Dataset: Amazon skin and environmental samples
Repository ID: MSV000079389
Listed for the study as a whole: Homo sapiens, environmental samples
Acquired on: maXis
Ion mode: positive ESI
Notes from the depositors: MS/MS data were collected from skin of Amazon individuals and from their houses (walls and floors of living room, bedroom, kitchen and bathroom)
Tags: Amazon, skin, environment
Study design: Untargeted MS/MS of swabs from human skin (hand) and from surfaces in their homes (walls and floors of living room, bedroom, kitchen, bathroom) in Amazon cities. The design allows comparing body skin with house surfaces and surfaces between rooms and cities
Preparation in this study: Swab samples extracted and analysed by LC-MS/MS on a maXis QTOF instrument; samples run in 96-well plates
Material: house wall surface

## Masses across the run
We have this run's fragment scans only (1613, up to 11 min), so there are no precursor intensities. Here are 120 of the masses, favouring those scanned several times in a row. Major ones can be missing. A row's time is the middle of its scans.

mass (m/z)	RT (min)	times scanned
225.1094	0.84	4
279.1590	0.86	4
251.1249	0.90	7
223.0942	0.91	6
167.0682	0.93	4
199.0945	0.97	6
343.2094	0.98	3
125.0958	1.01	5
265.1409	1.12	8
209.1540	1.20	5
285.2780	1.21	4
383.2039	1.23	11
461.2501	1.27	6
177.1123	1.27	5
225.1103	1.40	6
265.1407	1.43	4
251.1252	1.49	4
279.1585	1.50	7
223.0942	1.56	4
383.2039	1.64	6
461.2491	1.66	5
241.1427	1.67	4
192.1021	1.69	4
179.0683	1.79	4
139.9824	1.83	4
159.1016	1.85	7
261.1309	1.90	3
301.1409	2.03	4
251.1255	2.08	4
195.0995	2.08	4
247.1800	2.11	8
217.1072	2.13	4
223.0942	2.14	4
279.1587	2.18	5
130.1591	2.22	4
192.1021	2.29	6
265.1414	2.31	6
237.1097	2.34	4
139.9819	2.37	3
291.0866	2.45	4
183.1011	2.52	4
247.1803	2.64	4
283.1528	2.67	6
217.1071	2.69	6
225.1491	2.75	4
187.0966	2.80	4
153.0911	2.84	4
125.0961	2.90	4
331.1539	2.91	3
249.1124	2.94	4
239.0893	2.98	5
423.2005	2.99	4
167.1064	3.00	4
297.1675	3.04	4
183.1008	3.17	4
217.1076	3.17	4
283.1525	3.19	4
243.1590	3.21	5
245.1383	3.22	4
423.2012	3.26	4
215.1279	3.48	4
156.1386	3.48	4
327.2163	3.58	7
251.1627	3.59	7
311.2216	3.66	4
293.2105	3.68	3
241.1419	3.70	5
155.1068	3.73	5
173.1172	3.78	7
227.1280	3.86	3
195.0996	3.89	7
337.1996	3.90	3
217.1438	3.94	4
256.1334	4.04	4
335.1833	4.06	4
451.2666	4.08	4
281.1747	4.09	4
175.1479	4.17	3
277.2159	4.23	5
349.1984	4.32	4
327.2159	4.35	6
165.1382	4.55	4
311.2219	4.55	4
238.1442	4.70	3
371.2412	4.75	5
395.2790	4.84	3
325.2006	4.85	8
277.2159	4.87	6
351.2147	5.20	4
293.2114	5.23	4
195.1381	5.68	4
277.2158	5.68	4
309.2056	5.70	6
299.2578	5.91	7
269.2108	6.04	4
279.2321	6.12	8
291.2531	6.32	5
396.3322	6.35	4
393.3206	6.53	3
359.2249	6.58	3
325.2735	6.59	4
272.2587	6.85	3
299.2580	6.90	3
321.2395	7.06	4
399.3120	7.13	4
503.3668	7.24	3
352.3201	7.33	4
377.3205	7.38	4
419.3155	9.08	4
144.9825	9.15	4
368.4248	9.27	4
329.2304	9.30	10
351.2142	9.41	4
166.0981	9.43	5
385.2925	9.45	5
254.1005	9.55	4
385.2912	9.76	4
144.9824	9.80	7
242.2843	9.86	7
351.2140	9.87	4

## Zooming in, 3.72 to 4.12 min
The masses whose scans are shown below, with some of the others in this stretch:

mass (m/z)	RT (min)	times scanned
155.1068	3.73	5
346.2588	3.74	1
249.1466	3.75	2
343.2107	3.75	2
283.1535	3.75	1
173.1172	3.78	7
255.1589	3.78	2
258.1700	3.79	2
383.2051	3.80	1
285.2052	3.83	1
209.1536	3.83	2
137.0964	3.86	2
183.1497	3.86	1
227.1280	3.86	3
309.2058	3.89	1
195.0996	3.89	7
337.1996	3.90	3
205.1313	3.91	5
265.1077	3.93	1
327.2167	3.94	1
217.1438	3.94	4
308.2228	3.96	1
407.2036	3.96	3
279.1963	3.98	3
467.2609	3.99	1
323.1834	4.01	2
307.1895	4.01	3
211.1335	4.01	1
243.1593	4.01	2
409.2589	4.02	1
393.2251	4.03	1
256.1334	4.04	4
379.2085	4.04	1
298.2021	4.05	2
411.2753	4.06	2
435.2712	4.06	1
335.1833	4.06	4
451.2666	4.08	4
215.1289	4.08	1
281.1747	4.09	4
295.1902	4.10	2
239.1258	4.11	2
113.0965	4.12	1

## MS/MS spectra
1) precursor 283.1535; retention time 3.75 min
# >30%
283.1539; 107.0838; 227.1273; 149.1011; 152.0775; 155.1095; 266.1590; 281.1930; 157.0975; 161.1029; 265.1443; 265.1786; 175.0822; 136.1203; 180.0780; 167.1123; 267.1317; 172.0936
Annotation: Composition C15H23O5+; not identified further. This scan alone may not settle the call. Some main peaks are unassigned, so the spectrum may be mixed.

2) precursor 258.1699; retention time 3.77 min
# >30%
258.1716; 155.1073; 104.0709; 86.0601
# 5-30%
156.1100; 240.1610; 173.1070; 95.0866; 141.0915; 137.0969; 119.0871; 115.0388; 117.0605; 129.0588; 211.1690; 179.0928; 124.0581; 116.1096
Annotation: Likely formula C13H23NO4 ([M+H]+, ion C13H24NO4+).

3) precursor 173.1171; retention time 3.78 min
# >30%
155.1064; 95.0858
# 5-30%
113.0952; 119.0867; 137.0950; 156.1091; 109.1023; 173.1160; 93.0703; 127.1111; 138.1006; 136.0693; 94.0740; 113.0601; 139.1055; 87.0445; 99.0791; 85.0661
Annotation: Likely formula C9H16O3 ([M+H]+, ion C9H17O3+). (p = 0.88).
Assigned peaks:
- 173.1160 precursor
- 155.1064 C9H15O2+ (loss of H2O)
- 137.0950 C9H13O+ (loss of 2 H2O)
- 127.1111 C8H15O+ (loss of CH2O2)
- 113.0952 C7H13O+ (loss of C2H4O2)
- 113.0601 C6H9O2+ (loss of C3H8O)
- 95.0858 C7H11+ (loss of C2H6O3)
- 93.0703 C7H9+
- 87.0445 C4H7O2+ (loss of C5H10O)

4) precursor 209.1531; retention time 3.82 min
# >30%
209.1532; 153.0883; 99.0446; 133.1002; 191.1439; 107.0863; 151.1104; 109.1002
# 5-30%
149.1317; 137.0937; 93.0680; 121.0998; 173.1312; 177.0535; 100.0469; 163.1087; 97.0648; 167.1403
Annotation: Composition C13H21O2+; not identified further.

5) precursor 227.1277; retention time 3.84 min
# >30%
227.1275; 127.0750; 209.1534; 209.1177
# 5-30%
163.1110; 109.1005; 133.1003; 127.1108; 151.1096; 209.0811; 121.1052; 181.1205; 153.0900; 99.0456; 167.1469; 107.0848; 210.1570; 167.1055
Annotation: Composition C12H19O4+; not identified further.

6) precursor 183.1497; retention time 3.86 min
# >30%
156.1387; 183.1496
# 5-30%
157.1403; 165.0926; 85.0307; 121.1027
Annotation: Likely formula C10H18N2O ([M+H]+, ion C10H19N2O+). This scan alone may not settle the call. (p = 0.83).
Assigned peaks:
- 183.1496 precursor
- 156.1387 C9H18NO+ (loss of HCN)

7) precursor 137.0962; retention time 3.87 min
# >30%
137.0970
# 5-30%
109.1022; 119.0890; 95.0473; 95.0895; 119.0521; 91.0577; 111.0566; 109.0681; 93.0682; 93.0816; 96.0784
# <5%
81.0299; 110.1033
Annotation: Elutes with scan 3, and the two masses fit one molecule, C9H16O3, as [M+H]+ there and [M+H-2H2O]+ here. The ion is then C9H13O+.

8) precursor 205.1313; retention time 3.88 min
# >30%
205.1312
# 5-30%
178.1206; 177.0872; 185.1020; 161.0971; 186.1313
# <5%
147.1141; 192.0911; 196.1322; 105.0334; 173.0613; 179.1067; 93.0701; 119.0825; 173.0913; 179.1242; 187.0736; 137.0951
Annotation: Ion formula probably C10H18N2NaO+. This scan alone may not settle the call.

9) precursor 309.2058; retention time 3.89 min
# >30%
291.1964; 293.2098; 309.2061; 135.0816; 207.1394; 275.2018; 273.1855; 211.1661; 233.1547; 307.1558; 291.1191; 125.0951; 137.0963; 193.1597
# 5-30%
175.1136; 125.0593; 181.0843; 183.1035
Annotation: Composition C18H29O4+; not identified further.

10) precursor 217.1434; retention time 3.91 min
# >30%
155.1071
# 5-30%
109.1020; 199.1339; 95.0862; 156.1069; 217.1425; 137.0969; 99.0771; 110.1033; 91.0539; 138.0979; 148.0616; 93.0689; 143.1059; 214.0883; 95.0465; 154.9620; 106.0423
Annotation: Composition C11H21O4+; not identified further. (p = 0.93).
Assigned peaks:
- 217.1425 precursor
- 199.1339 C11H19O3+ (loss of H2O)
- 155.1071 C9H15O2+ (loss of C2H6O2)
- 143.1059 C8H15O2+ (loss of C3H6O2)
- 137.0969 C9H13O+
- 109.1020 C8H13+
- 95.0862 C7H11+
- 93.0689 C7H9+
- 91.0539 C7H7+

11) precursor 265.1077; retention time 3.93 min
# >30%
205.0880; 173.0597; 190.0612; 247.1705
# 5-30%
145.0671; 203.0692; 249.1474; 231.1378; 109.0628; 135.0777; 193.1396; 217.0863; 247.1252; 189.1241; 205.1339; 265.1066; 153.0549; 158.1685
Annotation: Composition C14H17O5+; not identified further.

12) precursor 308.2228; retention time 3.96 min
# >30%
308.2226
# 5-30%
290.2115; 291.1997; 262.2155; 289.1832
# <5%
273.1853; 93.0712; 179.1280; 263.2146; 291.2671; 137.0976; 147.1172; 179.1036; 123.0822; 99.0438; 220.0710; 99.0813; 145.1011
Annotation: Likely formula C18H29NO3 ([M+H]+, ion C18H30NO3+).

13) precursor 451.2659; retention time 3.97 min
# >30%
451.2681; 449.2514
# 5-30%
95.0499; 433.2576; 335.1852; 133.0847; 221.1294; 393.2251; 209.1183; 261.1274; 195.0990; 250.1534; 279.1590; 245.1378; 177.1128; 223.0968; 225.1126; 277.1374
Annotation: Fragments with one fitting formula: 95.0499 C6H7O+.

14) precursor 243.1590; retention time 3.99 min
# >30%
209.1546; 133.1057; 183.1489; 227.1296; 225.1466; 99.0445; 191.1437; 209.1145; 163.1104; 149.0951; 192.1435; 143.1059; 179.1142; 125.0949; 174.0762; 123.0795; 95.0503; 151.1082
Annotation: Ion formula probably C13H23O4+. This scan alone may not settle the call.

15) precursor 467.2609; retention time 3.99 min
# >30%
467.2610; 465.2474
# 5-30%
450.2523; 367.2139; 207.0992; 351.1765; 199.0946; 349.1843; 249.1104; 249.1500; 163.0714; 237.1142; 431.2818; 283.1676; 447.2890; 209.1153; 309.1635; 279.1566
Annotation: Mass differences fit HCl to 431.2818.

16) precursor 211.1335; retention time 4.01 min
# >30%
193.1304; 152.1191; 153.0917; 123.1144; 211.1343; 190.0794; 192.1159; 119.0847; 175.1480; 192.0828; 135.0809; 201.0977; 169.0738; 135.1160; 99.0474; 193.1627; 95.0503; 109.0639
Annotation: Ion formula probably C12H19O3+. Some main peaks are unassigned, so the spectrum may be mixed.

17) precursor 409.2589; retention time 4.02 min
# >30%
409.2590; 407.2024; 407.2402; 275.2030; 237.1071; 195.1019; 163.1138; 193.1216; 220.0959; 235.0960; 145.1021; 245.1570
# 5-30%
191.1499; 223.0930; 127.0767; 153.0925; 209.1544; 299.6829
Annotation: Ion formula probably C23H37O6+.

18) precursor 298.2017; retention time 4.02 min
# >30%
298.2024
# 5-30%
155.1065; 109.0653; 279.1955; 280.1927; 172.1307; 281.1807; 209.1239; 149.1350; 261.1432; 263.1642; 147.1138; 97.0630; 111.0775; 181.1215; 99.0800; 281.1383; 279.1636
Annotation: Likely formula C16H27NO4 ([M+H]+, ion C16H28NO4+).

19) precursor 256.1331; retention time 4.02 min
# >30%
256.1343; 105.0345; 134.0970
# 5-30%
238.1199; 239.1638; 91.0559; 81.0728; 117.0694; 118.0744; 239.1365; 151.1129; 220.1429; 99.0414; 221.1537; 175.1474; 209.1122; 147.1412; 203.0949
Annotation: Likely formula C16H17NO2 ([M+H]+, ion C16H18NO2+). Some main peaks are unassigned, so the spectrum may be mixed.

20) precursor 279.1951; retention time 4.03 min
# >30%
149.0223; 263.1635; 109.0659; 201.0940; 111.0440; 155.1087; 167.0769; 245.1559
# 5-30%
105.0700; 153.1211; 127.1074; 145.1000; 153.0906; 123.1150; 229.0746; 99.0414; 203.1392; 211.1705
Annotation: Composition C17H27O3+; not identified further. This scan alone may not settle the call.

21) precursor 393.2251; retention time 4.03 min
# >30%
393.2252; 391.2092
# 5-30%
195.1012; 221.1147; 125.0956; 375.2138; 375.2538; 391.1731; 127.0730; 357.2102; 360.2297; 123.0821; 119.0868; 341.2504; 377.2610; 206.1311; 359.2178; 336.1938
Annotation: Mass differences fit H2O to 375.2138.

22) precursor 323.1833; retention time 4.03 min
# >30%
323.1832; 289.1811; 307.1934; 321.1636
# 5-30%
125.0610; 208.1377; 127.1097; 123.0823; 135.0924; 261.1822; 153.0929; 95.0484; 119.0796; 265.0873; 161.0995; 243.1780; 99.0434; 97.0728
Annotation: Ion formula probably C18H27O5+. This scan alone may not settle the call. Some main peaks are unassigned, so the spectrum may be mixed.

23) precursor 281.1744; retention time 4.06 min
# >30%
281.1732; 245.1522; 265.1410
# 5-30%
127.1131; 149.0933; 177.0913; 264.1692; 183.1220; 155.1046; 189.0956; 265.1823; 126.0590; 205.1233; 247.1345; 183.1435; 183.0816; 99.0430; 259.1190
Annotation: Elutes with scan 18, and together they fit one molecule, C16H27NO4, as [M+H]+ there and [M+H-NH3]+ here. So this ion is probably C16H25O4+.

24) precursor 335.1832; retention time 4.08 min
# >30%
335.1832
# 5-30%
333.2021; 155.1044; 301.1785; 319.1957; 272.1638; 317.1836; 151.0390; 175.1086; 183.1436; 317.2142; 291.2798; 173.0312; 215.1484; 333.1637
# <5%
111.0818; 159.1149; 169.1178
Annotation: Ion formula probably C17H28NaO5+.

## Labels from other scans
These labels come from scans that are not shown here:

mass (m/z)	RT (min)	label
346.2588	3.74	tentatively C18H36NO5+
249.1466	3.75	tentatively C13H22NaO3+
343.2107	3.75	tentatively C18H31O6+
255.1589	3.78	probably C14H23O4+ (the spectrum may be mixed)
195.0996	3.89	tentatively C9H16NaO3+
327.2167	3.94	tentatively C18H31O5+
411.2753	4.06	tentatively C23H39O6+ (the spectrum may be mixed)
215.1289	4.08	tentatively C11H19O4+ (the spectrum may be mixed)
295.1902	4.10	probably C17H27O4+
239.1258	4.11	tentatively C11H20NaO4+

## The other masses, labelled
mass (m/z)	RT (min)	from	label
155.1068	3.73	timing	probably [M+H-H2O]+ of the molecule that gives 173.1172 (C9H16O3)
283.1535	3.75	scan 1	probably C15H23O5+ (the spectrum may be mixed)
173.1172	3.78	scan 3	probably C9H16O3 [M+H]+
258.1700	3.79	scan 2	probably C13H23NO4 [M+H]+
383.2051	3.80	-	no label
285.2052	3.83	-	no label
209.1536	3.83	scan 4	probably C13H21O2+
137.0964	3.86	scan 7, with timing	probably [M+H-2H2O]+ of the molecule that gives 173.1172 (C9H16O3)
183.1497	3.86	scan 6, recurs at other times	probably C10H18N2O [M+H]+ (perhaps background, or a peak's tail)
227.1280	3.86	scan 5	probably C12H19O4+
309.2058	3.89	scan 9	probably C18H29O4+
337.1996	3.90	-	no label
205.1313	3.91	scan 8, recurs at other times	tentatively C10H18N2NaO+ (perhaps background, or a peak's tail)
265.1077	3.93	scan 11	probably C14H17O5+
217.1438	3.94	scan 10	C11H21O4+
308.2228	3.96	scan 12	probably C18H29NO3 [M+H]+
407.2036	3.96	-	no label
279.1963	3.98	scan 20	probably C17H27O3+
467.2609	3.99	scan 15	no label
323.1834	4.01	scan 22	tentatively C18H27O5+ (the spectrum may be mixed)
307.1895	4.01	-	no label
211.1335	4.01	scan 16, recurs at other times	tentatively C12H19O3+ (the spectrum may be mixed) (perhaps background, or a peak's tail)
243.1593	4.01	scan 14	tentatively C13H23O4+
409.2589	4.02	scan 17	tentatively C23H37O6+
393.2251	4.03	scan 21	no label
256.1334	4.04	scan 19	probably C16H17NO2 [M+H]+ (the spectrum may be mixed)
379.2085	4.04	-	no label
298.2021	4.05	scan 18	probably C16H27NO4 [M+H]+
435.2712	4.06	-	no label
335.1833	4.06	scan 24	tentatively C17H28NaO5+
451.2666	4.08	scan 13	no label
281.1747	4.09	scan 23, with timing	probably [M+H-NH3]+ of the molecule that gives 298.2021 (C16H27NO4)
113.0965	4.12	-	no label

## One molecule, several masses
- At 3.78 min, 3 masses probably come from one molecule, C9H16O3: 173.1172 [M+H]+, 155.1068 [M+H-H2O]+ and 137.0964 [M+H-2H2O]+.
- At 4.05 min, 2 masses probably come from one molecule, C16H27NO4: 298.2021 [M+H]+ and 281.1747 [M+H-NH3]+.